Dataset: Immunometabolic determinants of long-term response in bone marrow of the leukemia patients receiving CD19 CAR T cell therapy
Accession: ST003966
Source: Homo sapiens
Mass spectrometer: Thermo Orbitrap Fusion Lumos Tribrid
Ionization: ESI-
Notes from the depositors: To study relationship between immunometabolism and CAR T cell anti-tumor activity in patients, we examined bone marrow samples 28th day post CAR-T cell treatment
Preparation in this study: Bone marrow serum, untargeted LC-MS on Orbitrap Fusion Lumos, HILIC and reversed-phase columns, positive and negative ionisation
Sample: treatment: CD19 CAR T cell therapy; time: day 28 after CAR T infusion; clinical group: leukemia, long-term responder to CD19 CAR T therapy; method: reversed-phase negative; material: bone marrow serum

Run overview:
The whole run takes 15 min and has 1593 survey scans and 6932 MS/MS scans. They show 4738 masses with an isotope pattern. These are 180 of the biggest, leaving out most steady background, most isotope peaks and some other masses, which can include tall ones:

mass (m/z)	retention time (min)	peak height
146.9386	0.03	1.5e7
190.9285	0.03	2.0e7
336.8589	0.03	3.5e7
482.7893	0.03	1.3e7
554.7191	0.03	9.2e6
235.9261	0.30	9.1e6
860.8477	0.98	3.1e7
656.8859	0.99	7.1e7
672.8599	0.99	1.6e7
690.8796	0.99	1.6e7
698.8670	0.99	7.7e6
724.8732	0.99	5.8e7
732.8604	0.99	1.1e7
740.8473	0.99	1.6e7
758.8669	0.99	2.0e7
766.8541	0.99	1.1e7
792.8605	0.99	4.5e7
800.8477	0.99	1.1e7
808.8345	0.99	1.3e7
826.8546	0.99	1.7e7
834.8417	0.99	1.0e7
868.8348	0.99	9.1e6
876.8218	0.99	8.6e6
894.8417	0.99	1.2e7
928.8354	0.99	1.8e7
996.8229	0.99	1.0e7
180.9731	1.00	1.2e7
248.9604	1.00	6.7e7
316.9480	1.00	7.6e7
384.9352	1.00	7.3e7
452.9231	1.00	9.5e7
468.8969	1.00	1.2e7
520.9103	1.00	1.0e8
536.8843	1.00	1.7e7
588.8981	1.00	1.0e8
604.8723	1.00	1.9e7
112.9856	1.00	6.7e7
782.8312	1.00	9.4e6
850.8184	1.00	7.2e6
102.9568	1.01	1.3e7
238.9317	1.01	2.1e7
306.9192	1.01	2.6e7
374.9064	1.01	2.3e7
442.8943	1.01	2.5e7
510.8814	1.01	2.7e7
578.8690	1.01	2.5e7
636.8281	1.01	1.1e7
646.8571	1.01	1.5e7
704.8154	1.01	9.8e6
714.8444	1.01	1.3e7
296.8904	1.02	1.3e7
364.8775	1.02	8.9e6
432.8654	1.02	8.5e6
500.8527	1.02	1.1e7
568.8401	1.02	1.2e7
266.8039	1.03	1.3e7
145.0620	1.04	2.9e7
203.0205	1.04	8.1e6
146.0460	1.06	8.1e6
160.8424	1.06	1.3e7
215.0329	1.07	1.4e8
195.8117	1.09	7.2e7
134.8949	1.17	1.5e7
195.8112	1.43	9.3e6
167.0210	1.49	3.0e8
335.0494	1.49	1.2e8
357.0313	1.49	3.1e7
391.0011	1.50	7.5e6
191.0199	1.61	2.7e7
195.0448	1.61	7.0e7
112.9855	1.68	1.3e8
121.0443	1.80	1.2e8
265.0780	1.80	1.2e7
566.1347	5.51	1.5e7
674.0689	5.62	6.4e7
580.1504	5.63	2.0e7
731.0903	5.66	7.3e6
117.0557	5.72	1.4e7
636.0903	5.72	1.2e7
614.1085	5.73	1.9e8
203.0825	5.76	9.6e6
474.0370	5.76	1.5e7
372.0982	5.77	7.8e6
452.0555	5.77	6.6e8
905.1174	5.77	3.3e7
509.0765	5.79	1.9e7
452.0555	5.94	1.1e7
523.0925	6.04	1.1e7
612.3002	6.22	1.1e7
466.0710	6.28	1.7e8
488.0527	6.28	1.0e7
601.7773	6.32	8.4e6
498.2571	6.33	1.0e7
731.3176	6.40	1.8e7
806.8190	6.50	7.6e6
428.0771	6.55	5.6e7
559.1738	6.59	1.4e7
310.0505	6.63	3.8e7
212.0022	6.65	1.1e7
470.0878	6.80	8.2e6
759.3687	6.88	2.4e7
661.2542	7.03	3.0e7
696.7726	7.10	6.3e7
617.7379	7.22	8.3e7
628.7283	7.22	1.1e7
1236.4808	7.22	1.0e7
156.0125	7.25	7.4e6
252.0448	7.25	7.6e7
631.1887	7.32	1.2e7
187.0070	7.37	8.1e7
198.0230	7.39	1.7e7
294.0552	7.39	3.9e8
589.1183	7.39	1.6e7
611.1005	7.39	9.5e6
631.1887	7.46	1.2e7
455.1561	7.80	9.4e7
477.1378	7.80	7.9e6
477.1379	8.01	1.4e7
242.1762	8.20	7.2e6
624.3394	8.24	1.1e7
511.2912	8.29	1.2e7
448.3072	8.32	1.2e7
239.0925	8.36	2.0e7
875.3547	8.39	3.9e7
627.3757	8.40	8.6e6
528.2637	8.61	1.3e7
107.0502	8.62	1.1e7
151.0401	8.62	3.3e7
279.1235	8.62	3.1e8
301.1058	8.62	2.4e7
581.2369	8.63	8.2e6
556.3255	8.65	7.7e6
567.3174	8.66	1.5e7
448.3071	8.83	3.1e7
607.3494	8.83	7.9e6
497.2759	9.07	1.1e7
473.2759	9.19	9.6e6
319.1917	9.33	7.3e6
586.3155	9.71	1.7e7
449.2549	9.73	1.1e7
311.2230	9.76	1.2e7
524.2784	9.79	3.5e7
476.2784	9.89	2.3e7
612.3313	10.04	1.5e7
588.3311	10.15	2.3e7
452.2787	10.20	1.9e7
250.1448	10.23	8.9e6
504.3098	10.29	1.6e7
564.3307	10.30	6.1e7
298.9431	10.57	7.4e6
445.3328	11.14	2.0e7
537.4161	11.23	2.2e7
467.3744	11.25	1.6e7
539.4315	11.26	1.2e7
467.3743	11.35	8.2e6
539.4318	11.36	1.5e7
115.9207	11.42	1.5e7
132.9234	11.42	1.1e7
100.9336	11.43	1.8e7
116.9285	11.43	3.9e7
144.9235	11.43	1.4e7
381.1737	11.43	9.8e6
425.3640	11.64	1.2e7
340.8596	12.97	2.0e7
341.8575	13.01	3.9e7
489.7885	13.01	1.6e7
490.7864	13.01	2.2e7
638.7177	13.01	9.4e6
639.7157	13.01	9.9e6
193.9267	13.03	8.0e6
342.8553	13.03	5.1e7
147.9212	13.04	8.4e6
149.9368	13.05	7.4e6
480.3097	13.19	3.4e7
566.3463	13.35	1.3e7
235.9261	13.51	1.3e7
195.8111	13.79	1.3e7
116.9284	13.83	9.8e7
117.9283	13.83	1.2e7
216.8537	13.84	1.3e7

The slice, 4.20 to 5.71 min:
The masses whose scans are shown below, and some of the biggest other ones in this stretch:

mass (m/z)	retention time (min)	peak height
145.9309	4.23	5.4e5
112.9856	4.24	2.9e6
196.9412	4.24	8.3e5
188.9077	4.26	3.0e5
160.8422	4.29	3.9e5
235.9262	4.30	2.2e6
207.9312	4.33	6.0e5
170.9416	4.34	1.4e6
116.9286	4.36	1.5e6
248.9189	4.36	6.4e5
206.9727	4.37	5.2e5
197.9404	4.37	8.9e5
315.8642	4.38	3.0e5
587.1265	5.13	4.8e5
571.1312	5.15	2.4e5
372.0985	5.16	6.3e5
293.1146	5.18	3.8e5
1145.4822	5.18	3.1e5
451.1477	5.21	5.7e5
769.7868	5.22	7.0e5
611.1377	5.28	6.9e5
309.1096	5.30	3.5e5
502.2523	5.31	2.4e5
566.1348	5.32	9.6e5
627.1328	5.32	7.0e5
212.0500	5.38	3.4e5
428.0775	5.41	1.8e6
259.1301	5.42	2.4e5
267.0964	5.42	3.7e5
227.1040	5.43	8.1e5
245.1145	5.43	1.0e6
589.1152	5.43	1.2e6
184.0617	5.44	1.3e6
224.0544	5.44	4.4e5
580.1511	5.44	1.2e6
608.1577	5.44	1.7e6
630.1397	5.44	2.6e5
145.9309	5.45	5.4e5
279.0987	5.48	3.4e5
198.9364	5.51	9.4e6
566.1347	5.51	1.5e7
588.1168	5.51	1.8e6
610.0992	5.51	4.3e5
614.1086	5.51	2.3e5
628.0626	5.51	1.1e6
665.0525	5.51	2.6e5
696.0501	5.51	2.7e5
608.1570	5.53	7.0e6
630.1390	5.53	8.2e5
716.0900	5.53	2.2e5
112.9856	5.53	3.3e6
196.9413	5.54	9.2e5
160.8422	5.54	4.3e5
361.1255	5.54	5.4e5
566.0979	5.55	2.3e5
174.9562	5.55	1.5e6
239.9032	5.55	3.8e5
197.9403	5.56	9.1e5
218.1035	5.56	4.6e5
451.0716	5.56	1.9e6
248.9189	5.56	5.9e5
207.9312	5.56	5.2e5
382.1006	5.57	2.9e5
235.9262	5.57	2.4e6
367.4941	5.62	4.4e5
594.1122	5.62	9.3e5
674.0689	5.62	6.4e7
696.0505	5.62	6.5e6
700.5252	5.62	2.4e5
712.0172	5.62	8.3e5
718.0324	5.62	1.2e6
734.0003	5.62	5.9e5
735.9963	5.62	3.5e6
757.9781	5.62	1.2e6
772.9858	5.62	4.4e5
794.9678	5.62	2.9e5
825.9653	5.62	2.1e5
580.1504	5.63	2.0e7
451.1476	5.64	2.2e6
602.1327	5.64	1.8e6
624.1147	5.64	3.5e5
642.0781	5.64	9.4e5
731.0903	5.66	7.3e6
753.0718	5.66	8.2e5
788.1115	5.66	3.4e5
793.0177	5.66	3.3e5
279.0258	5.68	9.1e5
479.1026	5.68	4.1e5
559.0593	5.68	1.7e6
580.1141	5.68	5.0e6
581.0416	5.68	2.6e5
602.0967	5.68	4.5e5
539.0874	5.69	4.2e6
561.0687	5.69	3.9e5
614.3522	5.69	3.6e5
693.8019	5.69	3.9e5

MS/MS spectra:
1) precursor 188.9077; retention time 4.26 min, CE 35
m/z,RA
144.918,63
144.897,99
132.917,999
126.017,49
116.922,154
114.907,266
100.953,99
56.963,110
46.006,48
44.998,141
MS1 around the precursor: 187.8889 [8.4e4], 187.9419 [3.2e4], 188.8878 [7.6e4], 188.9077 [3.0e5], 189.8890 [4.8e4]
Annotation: Reads as inorganic or metal-containing ion.

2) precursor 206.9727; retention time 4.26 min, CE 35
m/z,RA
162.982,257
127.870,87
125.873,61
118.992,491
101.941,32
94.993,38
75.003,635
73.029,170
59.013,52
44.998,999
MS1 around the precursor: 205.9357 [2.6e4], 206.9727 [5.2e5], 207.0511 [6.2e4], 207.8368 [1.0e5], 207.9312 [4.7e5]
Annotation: Neutral losses: CO2 to 162.982. Formula: undetermined. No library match.

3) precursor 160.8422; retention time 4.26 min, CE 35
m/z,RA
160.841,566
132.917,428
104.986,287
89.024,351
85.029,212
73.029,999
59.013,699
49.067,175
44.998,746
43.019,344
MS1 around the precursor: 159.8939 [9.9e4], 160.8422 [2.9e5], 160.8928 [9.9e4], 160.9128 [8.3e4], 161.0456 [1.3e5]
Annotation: Formula: undetermined. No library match. The spectrum may be mixed.

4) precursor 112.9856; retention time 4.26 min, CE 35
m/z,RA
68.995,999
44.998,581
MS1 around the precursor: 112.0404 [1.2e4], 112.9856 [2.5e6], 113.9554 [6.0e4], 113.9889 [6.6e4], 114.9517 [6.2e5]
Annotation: Likely Trifluoroacetic acid, O=C(O)C(F)(F)F (C2HF3O2, [M-H]-). Likely class: Carboxylic acids and derivatives.
Ranked candidates for C2HF3O2 [M-H]-:
Trifluoroacetic acid, O=C(O)C(F)(F)F: 0.81
something else: 0.19
Fragment ions:
68.995 CF3-

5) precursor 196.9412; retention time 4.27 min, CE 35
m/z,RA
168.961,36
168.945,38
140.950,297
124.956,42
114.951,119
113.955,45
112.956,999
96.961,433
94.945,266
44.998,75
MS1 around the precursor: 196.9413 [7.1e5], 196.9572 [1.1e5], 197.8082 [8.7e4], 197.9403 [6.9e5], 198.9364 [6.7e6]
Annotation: Reads as inorganic or metal-containing ion.

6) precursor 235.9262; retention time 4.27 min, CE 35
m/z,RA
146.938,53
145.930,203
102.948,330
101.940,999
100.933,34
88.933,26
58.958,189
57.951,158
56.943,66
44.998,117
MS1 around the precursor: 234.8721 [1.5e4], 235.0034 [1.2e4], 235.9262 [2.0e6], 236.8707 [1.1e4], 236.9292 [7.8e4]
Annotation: Reads as inorganic or metal-containing ion.

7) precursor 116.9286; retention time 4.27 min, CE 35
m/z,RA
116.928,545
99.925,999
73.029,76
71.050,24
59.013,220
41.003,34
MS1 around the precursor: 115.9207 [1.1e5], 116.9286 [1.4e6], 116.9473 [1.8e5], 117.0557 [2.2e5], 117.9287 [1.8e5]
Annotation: Formula: undetermined. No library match.

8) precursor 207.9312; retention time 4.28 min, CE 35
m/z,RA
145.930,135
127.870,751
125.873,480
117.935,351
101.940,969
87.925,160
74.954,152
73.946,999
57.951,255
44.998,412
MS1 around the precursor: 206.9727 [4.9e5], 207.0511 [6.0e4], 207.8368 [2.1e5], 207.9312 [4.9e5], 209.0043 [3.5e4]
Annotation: Reads as inorganic or metal-containing ion.

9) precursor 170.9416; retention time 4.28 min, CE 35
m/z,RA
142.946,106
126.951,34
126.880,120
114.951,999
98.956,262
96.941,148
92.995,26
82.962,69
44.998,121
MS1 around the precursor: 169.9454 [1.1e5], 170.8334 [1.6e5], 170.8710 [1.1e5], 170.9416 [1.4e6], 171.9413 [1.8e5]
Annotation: Reads as inorganic or metal-containing ion.

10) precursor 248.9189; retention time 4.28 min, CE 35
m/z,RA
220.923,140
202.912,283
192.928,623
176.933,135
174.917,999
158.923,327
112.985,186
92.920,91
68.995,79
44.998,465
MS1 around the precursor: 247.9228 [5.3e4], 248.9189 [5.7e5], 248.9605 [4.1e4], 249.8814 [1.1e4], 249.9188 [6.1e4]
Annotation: Reads as inorganic or metal-containing ion.

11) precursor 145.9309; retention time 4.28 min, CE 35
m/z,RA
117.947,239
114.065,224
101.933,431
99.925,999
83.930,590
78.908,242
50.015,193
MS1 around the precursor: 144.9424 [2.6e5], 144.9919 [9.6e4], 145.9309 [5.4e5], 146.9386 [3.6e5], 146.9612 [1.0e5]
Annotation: Reads as inorganic or metal-containing ion.

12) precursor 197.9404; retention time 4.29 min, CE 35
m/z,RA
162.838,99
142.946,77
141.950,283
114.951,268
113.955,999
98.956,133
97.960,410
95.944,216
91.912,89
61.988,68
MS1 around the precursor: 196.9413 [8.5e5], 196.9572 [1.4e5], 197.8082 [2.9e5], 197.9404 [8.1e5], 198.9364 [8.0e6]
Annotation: Reads as inorganic or metal-containing ion.

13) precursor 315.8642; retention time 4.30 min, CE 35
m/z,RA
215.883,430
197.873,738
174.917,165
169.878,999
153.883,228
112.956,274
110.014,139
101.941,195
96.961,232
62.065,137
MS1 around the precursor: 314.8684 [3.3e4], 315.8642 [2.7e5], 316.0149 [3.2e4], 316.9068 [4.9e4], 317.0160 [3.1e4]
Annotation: Reads as inorganic or metal-containing ion.

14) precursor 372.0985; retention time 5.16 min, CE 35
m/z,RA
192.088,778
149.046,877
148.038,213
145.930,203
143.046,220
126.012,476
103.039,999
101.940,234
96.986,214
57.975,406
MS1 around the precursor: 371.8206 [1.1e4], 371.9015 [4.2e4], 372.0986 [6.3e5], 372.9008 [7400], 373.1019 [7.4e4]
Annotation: [M-H]- of C13H19N5O6S; a weak lead is CC(N)C(NC(=O)C(=NOC(C)(C)C(=O)O)c1csc(N)n1)C(=O)O or something close to it. Likely class: Carboxylic acids and derivatives.
Ranked candidates for C13H19N5O6S [M-H]-:
CC(N)C(NC(=O)C(=NOC(C)(C)C(=O)O)c1csc(N)n1)C(=O)O: 0.39
something else: 0.61
Fragment ions:
192.088 C8H10N5O-
149.046 C6H5N4O-
148.038 C6H4N4O-•
143.046 C5H7N2O3-
126.012 C4H4N3S-
103.039 C4H7O3-
96.986 C3HN2S-
57.975 CNS-

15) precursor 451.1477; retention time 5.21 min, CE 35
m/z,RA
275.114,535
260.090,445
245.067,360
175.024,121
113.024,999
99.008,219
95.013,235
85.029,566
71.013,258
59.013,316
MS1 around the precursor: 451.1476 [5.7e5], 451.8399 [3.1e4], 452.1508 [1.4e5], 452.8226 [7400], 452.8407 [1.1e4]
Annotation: C19H23N4O9-; most likely C19H24N4O9 as [M-H]-. No structure assigned. Likely class: Organooxygen compounds.
Ranked candidates for C19H24N4O9 [M-H]-:
COc1cc(Cc2cnc(N)nc2N)cc(OC)c1OC1OC(C(=O)O)C(O)C(O)C1O (in silico): 0.09
COc1cc(Cc2cnc(N)nc2N)cc(OC2OC(C(=O)O)C(O)C(O)C2O)c1OC (in silico): 0.03
something else: 0.88
Fragment ions:
275.114 C13H15N4O3-
260.090 C12H12N4O3-•
245.067 C11H9N4O3-
175.024 C6H7O6-
113.024 C5H5O3-
99.008 C4H3O3-
95.013 C5H3O2-
85.029 C4H5O2-
71.013 C3H3O2-
59.013 C2H3O2-

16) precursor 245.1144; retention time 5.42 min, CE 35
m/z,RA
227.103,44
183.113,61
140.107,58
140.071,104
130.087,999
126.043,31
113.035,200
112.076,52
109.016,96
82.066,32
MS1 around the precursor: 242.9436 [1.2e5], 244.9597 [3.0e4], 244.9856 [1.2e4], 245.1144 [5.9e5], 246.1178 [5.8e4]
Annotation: C10H17N2O5-; most likely C10H18N2O5 as [M-H]-. No structure assigned. Likely class: Carboxylic acids and derivatives.
Ranked candidates for C10H18N2O5 [M-H]-:
aspartylleucine, CC(C)CC(NC(=O)C(N)CC(=O)O)C(=O)O: 0.16
Asp-Ile, CCC(C)C(NC(=O)C(N)CC(=O)O)C(=O)O: 0.14
something else: 0.70
Fragment ions:
227.103 C10H15N2O4-
183.113 C9H15N2O2-
140.107 C8H14NO-
140.071 C7H10NO2-
130.087 C6H12NO2-
113.035 C4H5N2O2-
112.076 C6H10NO-

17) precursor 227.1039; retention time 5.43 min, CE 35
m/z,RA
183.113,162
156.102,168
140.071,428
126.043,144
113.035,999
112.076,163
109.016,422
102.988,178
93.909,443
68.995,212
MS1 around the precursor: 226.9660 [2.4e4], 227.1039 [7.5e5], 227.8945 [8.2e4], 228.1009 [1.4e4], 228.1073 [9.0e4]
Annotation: Elutes with scan 16, and the two masses fit one molecule, C10H18N2O5, as [M-H]- there and [M-H-H2O]- here. That would make the ion C10H15N2O4-.
Fragment ions:
183.113 C9H15N2O2-
156.102 C8H14NO2-
140.071 C7H10NO2-
126.043 C5H6N2O2-•
113.035 C4H5N2O2-
112.076 C6H10NO-
109.016 C5H3NO2-•

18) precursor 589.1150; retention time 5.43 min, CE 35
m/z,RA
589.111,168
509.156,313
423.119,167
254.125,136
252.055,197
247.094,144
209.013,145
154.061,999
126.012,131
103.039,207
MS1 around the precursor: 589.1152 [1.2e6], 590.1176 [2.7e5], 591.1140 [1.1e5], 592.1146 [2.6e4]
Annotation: Ion formula probably C19H23N7O13P-. The selected precursor is its M+1 isotope peak.

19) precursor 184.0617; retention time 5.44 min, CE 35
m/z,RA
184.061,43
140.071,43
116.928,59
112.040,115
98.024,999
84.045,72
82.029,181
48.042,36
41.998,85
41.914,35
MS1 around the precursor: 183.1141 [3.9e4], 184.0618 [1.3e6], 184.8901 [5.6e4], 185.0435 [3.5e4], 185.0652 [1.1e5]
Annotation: C8H10NO4-; most likely C8H11NO4 as [M-H]-. No structure assigned. Likely class: Carboxylic acids and derivatives.
Ranked candidates for C8H11NO4 [M-H]-:
2-(2,5-dioxopyrrolidin-1-yl)butanoic acid, CCC(C(=O)O)N1C(=O)CCC1=O: 0.42
something else: 0.58
Fragment ions:
184.061 C8H10NO4- (precursor)
140.071 C7H10NO2-
112.040 C5H6NO2-
98.024 C4H4NO2-
84.045 C4H6NO-
82.029 C4H4NO-
41.998 CNO-

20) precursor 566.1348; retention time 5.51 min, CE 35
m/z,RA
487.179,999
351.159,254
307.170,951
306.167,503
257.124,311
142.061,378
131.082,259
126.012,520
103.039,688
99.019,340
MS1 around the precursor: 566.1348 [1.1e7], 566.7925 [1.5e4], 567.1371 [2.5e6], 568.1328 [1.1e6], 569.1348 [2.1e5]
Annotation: Formula: undetermined. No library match.

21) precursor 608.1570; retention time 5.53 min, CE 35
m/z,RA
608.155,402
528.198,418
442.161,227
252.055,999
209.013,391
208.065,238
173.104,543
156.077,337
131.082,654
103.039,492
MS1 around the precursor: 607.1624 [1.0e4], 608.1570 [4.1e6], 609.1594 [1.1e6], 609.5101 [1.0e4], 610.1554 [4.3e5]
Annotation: Neutral losses: SO3 to 528.198. Formula: undetermined. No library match.

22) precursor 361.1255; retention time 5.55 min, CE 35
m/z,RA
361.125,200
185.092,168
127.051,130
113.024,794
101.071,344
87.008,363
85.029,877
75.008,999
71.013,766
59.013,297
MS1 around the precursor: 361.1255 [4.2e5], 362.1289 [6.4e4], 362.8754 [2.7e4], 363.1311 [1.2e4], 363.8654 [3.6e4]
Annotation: Ion formula probably C14H21N2O9-.
Fragment ions:
361.125 C14H21N2O9- (precursor)
185.092 C8H13N2O3-
127.051 C5H7N2O2-
113.024 C5H5O3-
101.071 C4H9N2O-
87.008 C3H3O3-
85.029 C4H5O2-
75.008 C2H3O3-
71.013 C3H3O2-
59.013 C2H3O2-

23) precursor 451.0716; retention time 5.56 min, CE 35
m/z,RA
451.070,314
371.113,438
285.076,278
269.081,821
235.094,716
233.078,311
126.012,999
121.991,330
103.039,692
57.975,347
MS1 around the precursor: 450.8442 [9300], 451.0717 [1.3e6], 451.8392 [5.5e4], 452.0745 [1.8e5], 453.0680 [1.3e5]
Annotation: Neutral losses: SO3 to 371.113. Formula: undetermined. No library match.

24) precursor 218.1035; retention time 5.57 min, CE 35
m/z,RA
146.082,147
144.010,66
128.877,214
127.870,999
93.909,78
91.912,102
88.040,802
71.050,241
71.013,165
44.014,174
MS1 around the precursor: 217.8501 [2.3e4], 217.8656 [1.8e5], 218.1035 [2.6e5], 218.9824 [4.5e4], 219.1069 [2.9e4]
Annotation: Composition C9H16NO5-; not identified further. Likely class: Organooxygen compounds.
Fragment ions:
146.082 C6H12NO3-
88.040 C3H6NO2-
71.050 C4H7O-
71.013 C3H3O2-
44.014 CH2NO-

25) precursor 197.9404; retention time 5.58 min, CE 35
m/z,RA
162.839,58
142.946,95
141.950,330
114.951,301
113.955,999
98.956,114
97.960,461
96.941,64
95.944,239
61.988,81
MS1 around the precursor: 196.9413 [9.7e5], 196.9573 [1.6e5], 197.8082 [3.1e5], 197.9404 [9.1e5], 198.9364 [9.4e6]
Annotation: Reads as inorganic or metal-containing ion.

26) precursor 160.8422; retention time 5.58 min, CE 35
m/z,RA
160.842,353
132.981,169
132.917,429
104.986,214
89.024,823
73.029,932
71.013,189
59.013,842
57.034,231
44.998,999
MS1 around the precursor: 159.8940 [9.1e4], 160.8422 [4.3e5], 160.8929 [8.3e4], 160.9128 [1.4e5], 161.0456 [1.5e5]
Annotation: Formula: undetermined. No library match. The spectrum may be mixed.

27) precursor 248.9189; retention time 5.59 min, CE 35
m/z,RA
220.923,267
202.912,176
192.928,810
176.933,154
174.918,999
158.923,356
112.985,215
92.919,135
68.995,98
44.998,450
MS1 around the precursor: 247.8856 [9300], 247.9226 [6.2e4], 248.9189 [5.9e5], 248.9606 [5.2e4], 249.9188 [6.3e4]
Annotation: Reads as inorganic or metal-containing ion.

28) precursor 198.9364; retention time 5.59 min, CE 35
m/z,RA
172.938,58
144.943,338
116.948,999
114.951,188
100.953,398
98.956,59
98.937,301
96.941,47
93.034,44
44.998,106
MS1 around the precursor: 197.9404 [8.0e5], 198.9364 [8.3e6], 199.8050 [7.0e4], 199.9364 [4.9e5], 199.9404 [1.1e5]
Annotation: Reads as inorganic or metal-containing ion.

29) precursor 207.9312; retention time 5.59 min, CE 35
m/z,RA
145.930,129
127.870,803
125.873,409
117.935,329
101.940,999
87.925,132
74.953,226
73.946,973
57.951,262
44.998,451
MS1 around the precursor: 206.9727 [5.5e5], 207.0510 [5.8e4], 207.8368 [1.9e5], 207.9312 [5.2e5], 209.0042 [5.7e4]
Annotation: Reads as inorganic or metal-containing ion.

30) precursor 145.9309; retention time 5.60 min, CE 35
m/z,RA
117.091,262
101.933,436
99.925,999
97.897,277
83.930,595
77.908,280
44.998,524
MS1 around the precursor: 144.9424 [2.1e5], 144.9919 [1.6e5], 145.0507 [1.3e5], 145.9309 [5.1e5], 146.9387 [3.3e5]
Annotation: Reads as inorganic or metal-containing ion.

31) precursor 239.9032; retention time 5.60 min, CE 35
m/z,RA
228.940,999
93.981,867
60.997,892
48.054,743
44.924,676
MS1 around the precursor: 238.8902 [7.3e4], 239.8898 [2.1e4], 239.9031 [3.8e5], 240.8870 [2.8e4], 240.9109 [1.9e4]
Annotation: Reads as inorganic or metal-containing ion.

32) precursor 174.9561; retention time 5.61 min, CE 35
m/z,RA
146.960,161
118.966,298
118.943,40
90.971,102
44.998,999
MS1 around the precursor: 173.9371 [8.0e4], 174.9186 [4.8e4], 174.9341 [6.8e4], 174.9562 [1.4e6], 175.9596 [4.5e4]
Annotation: Reads as inorganic or metal-containing ion.

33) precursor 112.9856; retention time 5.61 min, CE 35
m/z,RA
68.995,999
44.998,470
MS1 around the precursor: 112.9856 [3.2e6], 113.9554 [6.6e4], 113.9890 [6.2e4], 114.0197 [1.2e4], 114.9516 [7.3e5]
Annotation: Likely Trifluoroacetic acid, O=C(O)C(F)(F)F (C2HF3O2, [M-H]-). Likely class: Carboxylic acids and derivatives.
Ranked candidates for C2HF3O2 [M-H]-:
Trifluoroacetic acid, O=C(O)C(F)(F)F: 0.81
something else: 0.19
Fragment ions:
68.995 CF3-

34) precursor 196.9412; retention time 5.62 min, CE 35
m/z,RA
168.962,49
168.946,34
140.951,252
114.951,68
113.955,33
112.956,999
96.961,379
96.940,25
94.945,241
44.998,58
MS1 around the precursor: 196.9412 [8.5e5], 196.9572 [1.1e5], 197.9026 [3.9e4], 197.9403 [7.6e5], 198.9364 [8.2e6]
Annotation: Reads as inorganic or metal-containing ion.

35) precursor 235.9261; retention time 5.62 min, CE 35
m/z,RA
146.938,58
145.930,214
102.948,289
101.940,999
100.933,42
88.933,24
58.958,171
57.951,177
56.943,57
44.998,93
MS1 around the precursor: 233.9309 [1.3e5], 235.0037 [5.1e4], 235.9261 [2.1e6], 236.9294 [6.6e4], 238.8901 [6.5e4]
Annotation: Reads as inorganic or metal-containing ion.

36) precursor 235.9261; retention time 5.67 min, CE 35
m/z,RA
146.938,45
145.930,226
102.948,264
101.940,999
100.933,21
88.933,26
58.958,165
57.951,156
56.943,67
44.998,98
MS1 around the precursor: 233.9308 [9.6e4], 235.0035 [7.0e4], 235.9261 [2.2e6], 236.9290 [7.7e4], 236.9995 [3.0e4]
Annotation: Reads as inorganic or metal-containing ion.

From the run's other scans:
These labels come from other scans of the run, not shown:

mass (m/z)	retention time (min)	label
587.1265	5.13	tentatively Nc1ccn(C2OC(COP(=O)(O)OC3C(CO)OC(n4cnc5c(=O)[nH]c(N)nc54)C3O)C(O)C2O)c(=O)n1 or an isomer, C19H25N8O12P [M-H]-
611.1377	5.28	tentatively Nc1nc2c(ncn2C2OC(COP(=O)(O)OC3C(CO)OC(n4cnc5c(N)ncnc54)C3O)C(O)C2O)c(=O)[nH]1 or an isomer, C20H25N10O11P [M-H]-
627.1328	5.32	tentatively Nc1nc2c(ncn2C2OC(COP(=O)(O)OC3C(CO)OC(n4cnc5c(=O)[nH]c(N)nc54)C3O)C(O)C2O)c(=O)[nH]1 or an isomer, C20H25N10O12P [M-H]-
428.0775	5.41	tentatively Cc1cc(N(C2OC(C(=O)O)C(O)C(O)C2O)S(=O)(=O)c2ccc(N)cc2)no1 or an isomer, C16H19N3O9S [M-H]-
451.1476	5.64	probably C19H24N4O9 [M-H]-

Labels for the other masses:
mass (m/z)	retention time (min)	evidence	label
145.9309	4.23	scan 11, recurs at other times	probably an inorganic or metal-containing ion (perhaps background, or a peak's tail)
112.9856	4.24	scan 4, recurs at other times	likely Trifluoroacetic acid, C2HF3O2 [M-H]-, usually a lab contaminant (perhaps background, or a peak's tail)
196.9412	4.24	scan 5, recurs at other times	probably an inorganic or metal-containing ion (perhaps background, or a peak's tail)
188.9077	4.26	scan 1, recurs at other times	probably an inorganic or metal-containing ion (perhaps background, or a peak's tail)
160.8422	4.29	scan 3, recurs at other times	unknown (perhaps background, or a peak's tail)
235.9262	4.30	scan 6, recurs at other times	probably an inorganic or metal-containing ion (perhaps background, or a peak's tail)
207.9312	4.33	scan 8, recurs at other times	probably an inorganic or metal-containing ion (perhaps background, or a peak's tail)
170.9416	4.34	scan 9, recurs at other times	probably an inorganic or metal-containing ion (perhaps background, or a peak's tail)
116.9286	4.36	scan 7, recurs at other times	unknown (perhaps background, or a peak's tail)
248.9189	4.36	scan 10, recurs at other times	probably an inorganic or metal-containing ion (perhaps background, or a peak's tail)
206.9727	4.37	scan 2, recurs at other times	unknown (perhaps background, or a peak's tail)
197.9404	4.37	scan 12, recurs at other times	probably an inorganic or metal-containing ion (perhaps background, or a peak's tail)
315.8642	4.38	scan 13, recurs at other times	probably an inorganic or metal-containing ion (perhaps background, or a peak's tail)
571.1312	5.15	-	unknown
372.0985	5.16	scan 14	tentatively CC(N)C(NC(=O)C(=NOC(C)(C)C(=O)O)c1csc(N)n1)C(=O)O or an isomer, C13H19N5O6S [M-H]-
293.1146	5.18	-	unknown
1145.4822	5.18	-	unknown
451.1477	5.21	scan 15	probably C19H24N4O9 [M-H]-
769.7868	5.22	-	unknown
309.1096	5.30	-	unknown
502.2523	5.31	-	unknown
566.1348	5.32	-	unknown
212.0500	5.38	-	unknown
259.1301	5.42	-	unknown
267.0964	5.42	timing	probably [M+Na-2H]- of the molecule that gives 245.1145 (C10H18N2O5)
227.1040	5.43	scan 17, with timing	probably [M-H-H2O]- of the molecule that gives 245.1145 (C10H18N2O5)
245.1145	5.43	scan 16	probably C10H18N2O5 [M-H]-
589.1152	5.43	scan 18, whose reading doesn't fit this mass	unknown
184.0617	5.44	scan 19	probably C8H11NO4 [M-H]-
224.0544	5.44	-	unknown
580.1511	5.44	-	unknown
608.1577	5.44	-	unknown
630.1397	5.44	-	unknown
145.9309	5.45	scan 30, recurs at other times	probably an inorganic or metal-containing ion (perhaps background, or a peak's tail)
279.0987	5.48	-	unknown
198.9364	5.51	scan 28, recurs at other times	probably an inorganic or metal-containing ion (perhaps background, or a peak's tail)
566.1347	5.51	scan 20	unknown
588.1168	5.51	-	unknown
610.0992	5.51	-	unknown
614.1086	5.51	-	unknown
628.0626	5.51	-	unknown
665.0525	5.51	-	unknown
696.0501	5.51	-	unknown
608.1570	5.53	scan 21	unknown
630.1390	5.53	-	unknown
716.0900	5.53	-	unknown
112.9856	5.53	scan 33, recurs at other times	likely Trifluoroacetic acid, C2HF3O2 [M-H]-, usually a lab contaminant (perhaps background, or a peak's tail)
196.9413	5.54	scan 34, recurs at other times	probably an inorganic or metal-containing ion (perhaps background, or a peak's tail)
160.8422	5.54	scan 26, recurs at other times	unknown (perhaps background, or a peak's tail)
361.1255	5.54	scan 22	tentatively C14H21N2O9-
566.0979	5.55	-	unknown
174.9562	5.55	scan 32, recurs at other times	probably an inorganic or metal-containing ion (perhaps background, or a peak's tail)
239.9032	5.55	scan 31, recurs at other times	probably an inorganic or metal-containing ion (perhaps background, or a peak's tail)
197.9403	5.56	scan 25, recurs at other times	probably an inorganic or metal-containing ion (perhaps background, or a peak's tail)
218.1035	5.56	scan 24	C9H16NO5-
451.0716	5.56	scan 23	unknown
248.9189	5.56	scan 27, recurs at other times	probably an inorganic or metal-containing ion (perhaps background, or a peak's tail)
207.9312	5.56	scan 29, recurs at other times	probably an inorganic or metal-containing ion (perhaps background, or a peak's tail)
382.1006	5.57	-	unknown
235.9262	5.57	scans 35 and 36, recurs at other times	probably an inorganic or metal-containing ion (perhaps background, or a peak's tail)
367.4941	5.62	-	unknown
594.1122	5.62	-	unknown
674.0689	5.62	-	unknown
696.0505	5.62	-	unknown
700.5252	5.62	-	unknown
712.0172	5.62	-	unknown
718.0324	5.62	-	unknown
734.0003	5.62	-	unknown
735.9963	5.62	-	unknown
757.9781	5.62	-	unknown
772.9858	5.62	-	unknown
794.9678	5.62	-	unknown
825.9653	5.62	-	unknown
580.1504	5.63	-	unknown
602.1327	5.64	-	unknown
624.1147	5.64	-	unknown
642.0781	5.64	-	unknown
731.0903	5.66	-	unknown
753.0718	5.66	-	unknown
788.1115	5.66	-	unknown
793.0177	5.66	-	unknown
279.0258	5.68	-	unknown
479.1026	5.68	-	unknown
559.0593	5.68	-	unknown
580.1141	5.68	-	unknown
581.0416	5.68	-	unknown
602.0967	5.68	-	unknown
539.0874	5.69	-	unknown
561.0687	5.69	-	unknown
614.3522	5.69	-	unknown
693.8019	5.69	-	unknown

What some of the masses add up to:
- At 5.43 min, 3 masses probably come from one molecule, C10H18N2O5: 245.1145 [M-H]-, 267.0964 [M+Na-2H]- and 227.1040 [M-H-H2O]-.